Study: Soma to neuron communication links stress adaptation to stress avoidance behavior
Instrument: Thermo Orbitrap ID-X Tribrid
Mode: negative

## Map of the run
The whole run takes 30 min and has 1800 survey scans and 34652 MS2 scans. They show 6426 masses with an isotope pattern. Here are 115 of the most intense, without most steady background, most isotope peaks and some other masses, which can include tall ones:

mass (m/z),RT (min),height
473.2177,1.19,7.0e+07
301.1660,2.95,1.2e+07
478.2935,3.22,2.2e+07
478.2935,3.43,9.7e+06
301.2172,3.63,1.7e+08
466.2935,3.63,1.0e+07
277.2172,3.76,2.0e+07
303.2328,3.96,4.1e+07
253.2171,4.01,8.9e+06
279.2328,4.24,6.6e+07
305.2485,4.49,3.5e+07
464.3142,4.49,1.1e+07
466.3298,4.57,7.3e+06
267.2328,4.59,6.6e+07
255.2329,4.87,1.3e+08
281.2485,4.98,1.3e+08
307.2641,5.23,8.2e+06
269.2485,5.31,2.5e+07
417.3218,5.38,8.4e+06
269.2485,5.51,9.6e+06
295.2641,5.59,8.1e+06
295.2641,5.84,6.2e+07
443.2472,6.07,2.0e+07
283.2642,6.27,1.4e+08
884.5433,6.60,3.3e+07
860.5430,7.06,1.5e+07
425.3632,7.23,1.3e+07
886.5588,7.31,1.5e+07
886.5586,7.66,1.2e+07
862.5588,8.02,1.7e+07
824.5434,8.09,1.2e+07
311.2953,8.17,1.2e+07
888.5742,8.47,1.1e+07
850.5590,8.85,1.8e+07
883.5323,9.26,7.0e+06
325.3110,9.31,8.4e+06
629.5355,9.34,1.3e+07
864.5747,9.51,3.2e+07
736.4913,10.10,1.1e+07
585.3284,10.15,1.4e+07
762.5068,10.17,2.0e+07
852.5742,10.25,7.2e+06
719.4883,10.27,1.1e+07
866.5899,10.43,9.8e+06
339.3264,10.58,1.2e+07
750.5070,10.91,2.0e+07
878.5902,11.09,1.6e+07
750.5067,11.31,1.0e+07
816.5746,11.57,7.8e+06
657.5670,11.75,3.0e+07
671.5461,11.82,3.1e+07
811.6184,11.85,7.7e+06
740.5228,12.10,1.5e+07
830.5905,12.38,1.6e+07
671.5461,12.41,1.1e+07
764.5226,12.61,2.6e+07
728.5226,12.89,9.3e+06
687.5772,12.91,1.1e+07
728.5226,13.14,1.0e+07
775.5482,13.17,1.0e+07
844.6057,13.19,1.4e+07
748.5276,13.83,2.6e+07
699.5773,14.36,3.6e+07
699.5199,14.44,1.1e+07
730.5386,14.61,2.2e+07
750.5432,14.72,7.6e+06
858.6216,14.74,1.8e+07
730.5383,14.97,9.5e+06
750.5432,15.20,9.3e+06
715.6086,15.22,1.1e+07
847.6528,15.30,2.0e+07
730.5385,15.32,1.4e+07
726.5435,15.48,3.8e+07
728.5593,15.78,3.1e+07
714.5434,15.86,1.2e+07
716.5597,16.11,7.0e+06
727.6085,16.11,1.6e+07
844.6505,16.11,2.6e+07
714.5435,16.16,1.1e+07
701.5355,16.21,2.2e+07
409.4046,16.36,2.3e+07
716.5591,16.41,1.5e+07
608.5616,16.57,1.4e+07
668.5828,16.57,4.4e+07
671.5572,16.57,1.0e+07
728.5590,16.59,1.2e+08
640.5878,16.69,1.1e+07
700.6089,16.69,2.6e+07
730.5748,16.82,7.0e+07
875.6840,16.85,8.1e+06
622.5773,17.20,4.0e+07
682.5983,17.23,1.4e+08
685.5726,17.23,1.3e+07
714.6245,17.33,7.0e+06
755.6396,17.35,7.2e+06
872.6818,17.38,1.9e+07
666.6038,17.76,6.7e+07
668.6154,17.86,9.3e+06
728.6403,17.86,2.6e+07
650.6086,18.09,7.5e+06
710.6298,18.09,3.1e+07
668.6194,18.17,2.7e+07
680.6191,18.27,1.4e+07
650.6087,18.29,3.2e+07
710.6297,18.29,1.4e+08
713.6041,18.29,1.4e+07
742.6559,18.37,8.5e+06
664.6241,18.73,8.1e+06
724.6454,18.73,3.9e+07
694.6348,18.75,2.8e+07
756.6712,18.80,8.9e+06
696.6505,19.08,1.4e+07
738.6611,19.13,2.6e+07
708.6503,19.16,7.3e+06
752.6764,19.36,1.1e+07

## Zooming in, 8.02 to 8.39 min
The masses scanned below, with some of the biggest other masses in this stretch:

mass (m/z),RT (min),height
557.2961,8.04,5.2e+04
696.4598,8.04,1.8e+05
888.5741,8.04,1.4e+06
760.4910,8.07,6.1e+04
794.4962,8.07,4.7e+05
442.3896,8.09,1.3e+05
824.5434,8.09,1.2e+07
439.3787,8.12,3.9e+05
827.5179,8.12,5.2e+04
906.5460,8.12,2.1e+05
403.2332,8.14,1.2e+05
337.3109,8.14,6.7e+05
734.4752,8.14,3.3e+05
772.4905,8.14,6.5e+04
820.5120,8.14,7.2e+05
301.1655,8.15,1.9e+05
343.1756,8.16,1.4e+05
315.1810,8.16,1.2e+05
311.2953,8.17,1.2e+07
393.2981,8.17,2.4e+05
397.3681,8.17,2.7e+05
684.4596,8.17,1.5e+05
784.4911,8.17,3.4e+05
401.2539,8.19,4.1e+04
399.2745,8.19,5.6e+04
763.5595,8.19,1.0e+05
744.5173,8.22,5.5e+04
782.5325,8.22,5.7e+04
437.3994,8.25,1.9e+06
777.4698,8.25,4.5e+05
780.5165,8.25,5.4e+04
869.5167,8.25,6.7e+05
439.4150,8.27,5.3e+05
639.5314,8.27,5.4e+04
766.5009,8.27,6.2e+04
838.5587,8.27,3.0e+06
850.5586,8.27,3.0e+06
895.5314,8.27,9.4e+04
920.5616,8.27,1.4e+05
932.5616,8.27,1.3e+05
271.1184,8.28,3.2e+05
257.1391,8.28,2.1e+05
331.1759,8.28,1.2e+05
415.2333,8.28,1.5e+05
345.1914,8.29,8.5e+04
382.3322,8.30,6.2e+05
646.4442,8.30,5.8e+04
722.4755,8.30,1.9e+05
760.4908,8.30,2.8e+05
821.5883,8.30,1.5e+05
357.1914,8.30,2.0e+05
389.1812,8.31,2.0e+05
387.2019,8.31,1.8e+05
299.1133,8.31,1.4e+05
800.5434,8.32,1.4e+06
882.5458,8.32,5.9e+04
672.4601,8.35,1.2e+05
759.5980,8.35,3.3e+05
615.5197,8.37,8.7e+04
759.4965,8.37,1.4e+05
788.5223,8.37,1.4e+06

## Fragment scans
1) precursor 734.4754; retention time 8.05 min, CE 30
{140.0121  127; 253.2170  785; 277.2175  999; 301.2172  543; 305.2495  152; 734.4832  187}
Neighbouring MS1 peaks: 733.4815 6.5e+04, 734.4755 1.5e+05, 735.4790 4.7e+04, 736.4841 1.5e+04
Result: Level 3: PE 36:6 | C41H70NO8P | [M-H]-.
Peak formulas, by exact mass: 734.4832 = precursor; 301.2172 = C20H29O2-; 277.2175 = C18H29O2-; 253.2170 = C16H29O2-; 140.0121 = C2H7NO4P-

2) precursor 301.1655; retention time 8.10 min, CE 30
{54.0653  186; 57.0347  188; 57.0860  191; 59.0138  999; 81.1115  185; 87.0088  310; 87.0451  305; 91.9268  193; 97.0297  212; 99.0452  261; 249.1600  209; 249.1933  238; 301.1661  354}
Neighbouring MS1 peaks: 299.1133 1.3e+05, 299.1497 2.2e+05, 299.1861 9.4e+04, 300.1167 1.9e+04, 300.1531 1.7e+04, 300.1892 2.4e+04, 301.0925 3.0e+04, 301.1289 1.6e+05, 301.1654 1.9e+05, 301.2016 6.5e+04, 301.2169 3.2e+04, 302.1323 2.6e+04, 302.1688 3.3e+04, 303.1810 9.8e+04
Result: Ion formula C15H25O6-; adduct and structure open. (p = 0.99).
Peak formulas, by exact mass: 301.1661 = precursor; 99.0452 = C5H7O2-; 97.0297 = C5H5O2-; 87.0451 = C4H7O2-; 87.0088 = C3H3O3-; 59.0138 = C2H3O2-; 57.0347 = C3H5O-

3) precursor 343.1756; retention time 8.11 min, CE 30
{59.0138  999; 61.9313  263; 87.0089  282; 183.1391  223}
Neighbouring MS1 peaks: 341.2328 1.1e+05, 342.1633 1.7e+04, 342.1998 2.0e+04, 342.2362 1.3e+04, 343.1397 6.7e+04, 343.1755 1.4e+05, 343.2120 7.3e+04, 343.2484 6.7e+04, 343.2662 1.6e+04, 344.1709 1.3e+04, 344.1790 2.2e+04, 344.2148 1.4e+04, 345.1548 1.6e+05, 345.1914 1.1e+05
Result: Ion formula C17H27O7-; adduct and structure open. (p = 0.98).
Peak formulas, by exact mass: 183.1391 = C11H19O2-; 87.0089 = C3H3O3-; 59.0138 = C2H3O2-

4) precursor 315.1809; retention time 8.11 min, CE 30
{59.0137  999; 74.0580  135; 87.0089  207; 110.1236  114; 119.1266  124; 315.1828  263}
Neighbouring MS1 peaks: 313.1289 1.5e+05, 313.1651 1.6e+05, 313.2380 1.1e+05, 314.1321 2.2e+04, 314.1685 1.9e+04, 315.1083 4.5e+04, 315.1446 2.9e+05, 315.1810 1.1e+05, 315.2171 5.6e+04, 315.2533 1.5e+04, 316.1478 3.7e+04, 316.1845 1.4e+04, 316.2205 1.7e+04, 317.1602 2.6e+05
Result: Ion formula C16H27O6-; adduct and structure open. (p = 0.91).
Peak formulas, by exact mass: 315.1828 = precursor; 87.0089 = C3H3O3-; 59.0137 = C2H3O2-

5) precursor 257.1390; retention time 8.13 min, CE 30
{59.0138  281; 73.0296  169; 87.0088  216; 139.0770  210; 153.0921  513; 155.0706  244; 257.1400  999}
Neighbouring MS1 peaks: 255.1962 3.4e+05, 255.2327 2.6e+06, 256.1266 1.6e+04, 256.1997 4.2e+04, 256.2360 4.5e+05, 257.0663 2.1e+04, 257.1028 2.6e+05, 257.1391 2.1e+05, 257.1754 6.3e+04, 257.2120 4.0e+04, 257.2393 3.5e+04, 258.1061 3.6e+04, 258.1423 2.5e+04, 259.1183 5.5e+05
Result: Ion formula C13H21O5-; adduct and structure open. (p = 0.96).
Peak formulas, by exact mass: 257.1400 = precursor; 155.0706 = C8H11O3-; 153.0921 = C9H13O2-; 139.0770 = C8H11O2-; 87.0088 = C3H3O3-; 73.0296 = C3H5O2-; 59.0138 = C2H3O2-

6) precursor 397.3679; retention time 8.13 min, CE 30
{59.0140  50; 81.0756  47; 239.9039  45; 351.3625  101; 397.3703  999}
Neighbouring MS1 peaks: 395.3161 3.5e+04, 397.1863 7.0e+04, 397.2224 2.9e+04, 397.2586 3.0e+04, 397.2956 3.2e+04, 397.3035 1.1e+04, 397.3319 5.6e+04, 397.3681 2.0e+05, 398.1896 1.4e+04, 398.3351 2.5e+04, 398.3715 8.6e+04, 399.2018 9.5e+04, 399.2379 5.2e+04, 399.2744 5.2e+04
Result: Ion formula C25H49O3-; adduct and structure open. (p = 0.93).
Peak formulas, by exact mass: 397.3703 = precursor; 351.3625 = C24H47O- loss of CH2O2; 59.0140 = C2H3O2-

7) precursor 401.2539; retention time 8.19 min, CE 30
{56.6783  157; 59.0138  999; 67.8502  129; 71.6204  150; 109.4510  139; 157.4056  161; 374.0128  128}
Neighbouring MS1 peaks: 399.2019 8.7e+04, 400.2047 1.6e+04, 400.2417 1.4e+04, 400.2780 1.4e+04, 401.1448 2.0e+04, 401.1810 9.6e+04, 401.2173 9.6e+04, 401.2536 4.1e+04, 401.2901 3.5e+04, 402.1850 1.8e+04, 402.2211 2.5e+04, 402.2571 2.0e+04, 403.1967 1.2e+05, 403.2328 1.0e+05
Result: Best ion formula, uncertain: C21H37O7-. Another ion of the same compound would help confirm this. (p = 0.87) The spectrum may be mixed.
Peak formulas, by exact mass: 59.0138 = C2H3O2-

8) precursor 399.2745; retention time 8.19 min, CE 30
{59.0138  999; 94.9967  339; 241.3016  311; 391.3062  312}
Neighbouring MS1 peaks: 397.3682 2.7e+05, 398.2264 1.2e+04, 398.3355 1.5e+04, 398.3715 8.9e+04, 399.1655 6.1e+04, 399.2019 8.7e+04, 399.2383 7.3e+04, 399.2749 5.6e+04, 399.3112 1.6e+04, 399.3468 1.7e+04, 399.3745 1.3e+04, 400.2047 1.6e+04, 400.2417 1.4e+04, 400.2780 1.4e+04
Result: Best ion formula, uncertain: C22H39O6-. (p = 0.85) The spectrum may be mixed.
Peak formulas, by exact mass: 59.0138 = C2H3O2-

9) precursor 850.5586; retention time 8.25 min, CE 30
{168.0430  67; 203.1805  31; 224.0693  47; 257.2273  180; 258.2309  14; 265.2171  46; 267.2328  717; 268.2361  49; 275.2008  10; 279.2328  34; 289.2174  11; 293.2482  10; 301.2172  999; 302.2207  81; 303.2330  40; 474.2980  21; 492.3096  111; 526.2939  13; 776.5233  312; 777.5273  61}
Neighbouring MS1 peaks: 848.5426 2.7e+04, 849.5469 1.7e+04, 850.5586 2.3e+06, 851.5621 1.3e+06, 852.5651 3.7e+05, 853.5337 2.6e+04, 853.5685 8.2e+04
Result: Level 3: PC 17:1_20:5 | C45H78NO8P | [M+CH3COO]-. Double-bond positions are not determined.
Peak formulas, by exact mass: 776.5233 = C44H75NO8P- loss of C3H6O2; 492.3096 = C24H47NO7P-; 301.2172 = C20H29O2-; 267.2328 = C17H31O2-; 265.2171 = C17H29O2-; 257.2273 = C19H29-; 224.0693 = C7H15NO5P-; 168.0430 = C4H11NO4P-

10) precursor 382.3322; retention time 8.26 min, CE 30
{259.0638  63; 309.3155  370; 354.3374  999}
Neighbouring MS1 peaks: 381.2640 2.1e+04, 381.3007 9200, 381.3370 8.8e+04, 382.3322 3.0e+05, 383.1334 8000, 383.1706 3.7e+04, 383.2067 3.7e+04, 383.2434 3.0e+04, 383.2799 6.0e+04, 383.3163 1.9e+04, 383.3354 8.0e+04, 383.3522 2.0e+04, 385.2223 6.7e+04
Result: Ion formula C23H44NO3-; adduct and structure open. (p = 0.97).
Peak formulas, by exact mass: 354.3374 = C22H44NO2- loss of CO; 309.3155 = C21H41O- loss of C2H3NO2

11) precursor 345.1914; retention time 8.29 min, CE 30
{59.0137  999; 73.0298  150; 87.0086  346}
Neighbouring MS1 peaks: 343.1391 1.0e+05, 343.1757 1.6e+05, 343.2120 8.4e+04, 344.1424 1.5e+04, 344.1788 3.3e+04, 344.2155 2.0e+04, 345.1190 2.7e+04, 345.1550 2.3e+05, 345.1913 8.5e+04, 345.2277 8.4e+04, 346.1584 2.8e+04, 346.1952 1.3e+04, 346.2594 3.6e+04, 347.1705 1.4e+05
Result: Ion formula C17H29O7-; adduct and structure open. (p = 0.95).
Peak formulas, by exact mass: 87.0086 = C3H3O3-; 73.0298 = C3H5O2-; 59.0137 = C2H3O2-

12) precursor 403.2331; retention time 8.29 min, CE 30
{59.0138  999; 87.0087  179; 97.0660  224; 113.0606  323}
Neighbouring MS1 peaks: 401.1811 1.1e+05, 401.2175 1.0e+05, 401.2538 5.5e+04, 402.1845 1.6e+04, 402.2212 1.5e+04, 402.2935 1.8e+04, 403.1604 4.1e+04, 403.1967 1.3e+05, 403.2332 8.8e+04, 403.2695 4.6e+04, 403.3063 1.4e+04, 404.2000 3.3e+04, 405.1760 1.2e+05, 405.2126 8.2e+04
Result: Ion formula C20H35O8-; adduct and structure open. (p = 0.98).
Peak formulas, by exact mass: 113.0606 = C6H9O2-; 97.0660 = C6H9O-; 87.0087 = C3H3O3-; 59.0138 = C2H3O2-

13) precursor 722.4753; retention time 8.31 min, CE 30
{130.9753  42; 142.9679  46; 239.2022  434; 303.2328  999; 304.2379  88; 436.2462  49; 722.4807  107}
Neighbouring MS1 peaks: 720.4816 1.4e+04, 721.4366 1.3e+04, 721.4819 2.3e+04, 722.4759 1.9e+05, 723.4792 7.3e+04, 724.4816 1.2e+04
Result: Best ion formula, uncertain: C40H69NO8P-.
Peak formulas, by exact mass: 722.4807 = precursor; 436.2462 = C20H39NO7P-; 303.2328 = C20H31O2-; 239.2022 = C15H27O2-

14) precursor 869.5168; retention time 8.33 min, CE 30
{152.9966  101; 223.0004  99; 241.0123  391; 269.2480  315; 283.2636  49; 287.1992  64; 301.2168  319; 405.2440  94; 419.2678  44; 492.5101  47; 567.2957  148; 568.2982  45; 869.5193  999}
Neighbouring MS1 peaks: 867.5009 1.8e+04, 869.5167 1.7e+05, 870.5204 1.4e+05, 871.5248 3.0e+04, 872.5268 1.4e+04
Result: [M-H]- of PI 17:0_20:5, C46H79O13P (rule-based lipid annotation).
Peak formulas, by exact mass: 869.5193 = precursor; 405.2440 = C27H33O3-; 301.2168 = C20H29O2-; 283.2636 = C18H35O2-; 269.2480 = C17H33O2-; 241.0123 = C6H10O8P-; 223.0004 = C6H8O7P-; 152.9966 = C3H6O5P-

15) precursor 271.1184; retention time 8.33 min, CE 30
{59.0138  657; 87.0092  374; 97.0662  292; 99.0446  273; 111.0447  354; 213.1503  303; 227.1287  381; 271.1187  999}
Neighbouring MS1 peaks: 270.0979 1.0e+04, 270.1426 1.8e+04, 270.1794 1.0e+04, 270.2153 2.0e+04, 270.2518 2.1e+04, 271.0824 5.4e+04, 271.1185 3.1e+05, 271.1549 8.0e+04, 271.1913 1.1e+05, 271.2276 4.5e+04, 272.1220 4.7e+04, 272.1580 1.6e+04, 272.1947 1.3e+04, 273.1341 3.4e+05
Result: Ion formula C13H19O6-; adduct and structure open. (p = 0.93).
Peak formulas, by exact mass: 271.1187 = precursor; 227.1287 = C12H19O4- loss of CO2; 111.0447 = C6H7O2-; 99.0446 = C5H7O2-; 97.0662 = C6H9O-; 87.0092 = C3H3O3-; 59.0138 = C2H3O2-

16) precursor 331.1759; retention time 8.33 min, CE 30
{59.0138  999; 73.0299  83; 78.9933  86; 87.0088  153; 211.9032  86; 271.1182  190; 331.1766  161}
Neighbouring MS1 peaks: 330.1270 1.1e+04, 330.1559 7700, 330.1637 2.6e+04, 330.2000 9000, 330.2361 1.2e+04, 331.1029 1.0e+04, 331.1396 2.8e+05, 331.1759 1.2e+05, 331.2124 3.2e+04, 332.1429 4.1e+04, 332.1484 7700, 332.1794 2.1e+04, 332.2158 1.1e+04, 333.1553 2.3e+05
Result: Ion formula C16H27O7-; adduct and structure open. (p = 0.98).
Peak formulas, by exact mass: 331.1766 = precursor; 271.1182 = C13H19O6- loss of C3H8O; 87.0088 = C3H3O3-; 73.0299 = C3H5O2-; 59.0138 = C2H3O2-

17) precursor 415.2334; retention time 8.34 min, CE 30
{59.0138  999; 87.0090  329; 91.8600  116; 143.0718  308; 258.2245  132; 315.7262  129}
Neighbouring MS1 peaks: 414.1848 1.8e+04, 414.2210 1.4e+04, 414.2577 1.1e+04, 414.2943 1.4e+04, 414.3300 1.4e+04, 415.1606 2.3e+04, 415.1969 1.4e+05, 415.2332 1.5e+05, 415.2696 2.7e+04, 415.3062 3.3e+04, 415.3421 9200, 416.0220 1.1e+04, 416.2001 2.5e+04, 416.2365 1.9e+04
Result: Ion formula C21H35O8-; adduct and structure open. (p = 0.98).
Peak formulas, by exact mass: 143.0718 = C7H11O3-; 87.0090 = C3H3O3-; 59.0138 = C2H3O2-

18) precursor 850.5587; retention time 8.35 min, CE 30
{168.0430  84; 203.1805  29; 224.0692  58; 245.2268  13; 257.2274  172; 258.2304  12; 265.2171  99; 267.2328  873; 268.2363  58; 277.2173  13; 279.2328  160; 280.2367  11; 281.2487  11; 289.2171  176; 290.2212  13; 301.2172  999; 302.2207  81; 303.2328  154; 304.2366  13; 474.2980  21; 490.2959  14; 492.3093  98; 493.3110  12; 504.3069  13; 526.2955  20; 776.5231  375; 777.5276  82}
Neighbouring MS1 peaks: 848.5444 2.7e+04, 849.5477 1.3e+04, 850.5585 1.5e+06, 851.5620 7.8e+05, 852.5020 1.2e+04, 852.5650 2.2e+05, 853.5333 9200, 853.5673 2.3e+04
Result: The fragments point to phosphatidylcholine: PC 17:1_20:5, C45H78NO8P, [M+CH3COO]-. Chain lengths come from the fragments; sn-positions and double-bond positions are open.
Peak formulas, by exact mass: 776.5231 = C44H75NO8P- loss of C3H6O2; 492.3093 = C24H47NO7P-; 303.2328 = C20H31O2-; 301.2172 = C20H29O2-; 289.2171 = C19H29O2-; 279.2328 = C18H31O2-; 267.2328 = C17H31O2-; 265.2171 = C17H29O2-; 257.2274 = C19H29-; 224.0692 = C7H15NO5P-; 168.0430 = C4H11NO4P-

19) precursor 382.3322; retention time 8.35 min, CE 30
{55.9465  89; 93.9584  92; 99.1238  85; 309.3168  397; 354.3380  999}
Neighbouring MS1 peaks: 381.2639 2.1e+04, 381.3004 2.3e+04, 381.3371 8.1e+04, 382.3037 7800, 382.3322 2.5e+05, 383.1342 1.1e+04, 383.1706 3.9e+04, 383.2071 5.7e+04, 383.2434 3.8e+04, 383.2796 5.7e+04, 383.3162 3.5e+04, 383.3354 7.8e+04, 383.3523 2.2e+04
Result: Ion formula C23H44NO3-; adduct and structure open. (p = 0.95).
Peak formulas, by exact mass: 354.3380 = C22H44NO2- loss of CO; 309.3168 = C21H41O- loss of C2H3NO2

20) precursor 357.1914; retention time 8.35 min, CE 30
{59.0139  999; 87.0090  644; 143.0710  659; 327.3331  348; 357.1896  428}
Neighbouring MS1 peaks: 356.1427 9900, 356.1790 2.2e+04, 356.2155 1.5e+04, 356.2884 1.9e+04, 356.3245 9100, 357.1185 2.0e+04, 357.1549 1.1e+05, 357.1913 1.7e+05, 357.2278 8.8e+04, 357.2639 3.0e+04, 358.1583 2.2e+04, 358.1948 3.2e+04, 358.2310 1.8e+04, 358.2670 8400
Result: Ion formula C18H29O7-; adduct and structure open. (p = 0.95).
Peak formulas, by exact mass: 357.1896 = precursor; 143.0710 = C7H11O3-; 87.0090 = C3H3O3-; 59.0139 = C2H3O2-

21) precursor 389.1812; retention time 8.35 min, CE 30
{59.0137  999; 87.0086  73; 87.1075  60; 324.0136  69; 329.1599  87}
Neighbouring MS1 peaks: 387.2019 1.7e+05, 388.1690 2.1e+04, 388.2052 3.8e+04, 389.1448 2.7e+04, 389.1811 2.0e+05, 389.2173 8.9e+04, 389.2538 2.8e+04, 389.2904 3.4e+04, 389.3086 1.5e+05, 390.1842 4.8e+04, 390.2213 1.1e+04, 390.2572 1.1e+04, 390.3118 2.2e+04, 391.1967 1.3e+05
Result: Ion formula C18H29O9-; adduct and structure open. (p = 0.97).
Peak formulas, by exact mass: 329.1599 = C16H25O7- loss of C2H4O2; 87.0086 = C3H3O3-; 59.0137 = C2H3O2-

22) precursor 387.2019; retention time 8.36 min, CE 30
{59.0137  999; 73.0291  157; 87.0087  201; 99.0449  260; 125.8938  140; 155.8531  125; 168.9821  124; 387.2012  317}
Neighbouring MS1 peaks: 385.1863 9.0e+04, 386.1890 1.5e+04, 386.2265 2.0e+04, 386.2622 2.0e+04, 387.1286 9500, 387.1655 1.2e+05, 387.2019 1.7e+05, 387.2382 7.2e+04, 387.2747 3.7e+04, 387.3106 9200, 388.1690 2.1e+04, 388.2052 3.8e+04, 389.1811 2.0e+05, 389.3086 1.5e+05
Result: Ion formula C19H31O8-; adduct and structure open. (p = 0.99).
Peak formulas, by exact mass: 387.2012 = precursor; 99.0449 = C5H7O2-; 87.0087 = C3H3O3-; 73.0291 = C3H5O2-; 59.0137 = C2H3O2-

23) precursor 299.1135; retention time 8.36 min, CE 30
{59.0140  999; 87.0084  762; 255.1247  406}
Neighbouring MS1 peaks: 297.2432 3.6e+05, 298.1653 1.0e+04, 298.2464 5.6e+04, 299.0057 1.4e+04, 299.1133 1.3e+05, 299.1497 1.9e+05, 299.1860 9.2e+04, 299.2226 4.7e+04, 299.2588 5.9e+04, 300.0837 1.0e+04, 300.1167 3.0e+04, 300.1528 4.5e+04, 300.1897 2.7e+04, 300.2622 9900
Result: Ion formula C14H19O7-; adduct and structure open. (p = 0.91).
Peak formulas, by exact mass: 87.0084 = C3H3O3-; 59.0140 = C2H3O2-

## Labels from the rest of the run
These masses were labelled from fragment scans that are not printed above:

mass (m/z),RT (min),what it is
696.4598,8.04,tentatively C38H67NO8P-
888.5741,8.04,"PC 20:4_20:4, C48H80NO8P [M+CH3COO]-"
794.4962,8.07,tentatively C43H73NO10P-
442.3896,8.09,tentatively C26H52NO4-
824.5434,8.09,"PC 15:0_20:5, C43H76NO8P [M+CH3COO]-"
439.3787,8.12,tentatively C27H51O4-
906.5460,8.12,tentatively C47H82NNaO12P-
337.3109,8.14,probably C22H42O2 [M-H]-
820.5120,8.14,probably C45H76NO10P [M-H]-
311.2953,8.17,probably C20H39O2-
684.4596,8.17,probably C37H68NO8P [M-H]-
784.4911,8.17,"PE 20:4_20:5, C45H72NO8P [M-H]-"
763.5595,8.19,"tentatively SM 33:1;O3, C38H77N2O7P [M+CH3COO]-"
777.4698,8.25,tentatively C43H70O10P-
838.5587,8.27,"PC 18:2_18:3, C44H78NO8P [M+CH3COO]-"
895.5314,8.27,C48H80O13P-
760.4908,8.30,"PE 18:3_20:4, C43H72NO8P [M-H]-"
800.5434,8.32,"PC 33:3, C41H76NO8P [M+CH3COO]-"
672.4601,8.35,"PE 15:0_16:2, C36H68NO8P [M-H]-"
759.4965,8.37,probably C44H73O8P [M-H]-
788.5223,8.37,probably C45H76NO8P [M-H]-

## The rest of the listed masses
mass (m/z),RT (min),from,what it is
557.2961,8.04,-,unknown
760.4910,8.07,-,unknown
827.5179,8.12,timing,probably [M+NO3]- of the molecule that gives 824.5434 (PC 15:0_20:5)
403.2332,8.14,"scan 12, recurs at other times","C20H35O8- (perhaps background, or a peak's tail)"
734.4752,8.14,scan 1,"PE 36:6, C41H70NO8P [M-H]-"
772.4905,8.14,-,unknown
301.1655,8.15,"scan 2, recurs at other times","C15H25O6- (perhaps background, or a peak's tail)"
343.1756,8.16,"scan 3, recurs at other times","C17H27O7- (perhaps background, or a peak's tail)"
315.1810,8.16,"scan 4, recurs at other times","C16H27O6- (perhaps background, or a peak's tail)"
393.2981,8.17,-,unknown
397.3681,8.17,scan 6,C25H49O3-
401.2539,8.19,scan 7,tentatively C21H37O7- (the spectrum may be mixed)
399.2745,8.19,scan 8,tentatively C22H39O6- (the spectrum may be mixed)
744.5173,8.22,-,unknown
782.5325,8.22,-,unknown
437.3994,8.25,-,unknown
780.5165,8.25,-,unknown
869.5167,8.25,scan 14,"PI 17:0_20:5, C46H79O13P [M-H]-"
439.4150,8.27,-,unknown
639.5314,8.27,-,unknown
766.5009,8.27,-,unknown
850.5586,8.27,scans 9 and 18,"PC 17:1_20:5, C45H78NO8P [M+CH3COO]-"
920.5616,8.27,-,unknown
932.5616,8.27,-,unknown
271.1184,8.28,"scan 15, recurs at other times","C13H19O6- (perhaps background, or a peak's tail)"
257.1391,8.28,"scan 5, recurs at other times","C13H21O5- (perhaps background, or a peak's tail)"
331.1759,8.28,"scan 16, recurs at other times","C16H27O7- (perhaps background, or a peak's tail)"
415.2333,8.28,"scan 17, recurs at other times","C21H35O8- (perhaps background, or a peak's tail)"
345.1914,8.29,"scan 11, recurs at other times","C17H29O7- (perhaps background, or a peak's tail)"
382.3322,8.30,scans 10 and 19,C23H44NO3-
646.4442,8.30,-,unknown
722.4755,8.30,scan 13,tentatively C40H69NO8P-
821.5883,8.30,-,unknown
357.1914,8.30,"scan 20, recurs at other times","C18H29O7- (perhaps background, or a peak's tail)"
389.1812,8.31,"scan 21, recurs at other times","C18H29O9- (perhaps background, or a peak's tail)"
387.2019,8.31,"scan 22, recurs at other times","C19H31O8- (perhaps background, or a peak's tail)"
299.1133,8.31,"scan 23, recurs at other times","C14H19O7- (perhaps background, or a peak's tail)"
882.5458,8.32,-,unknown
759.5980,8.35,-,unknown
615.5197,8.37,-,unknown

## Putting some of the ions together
- At 8.09 min, 2 masses probably come from one molecule, PC 15:0_20:5 (C43H76NO8P): 824.5434 [M+CH3COO]- and 827.5179 [M+NO3]-.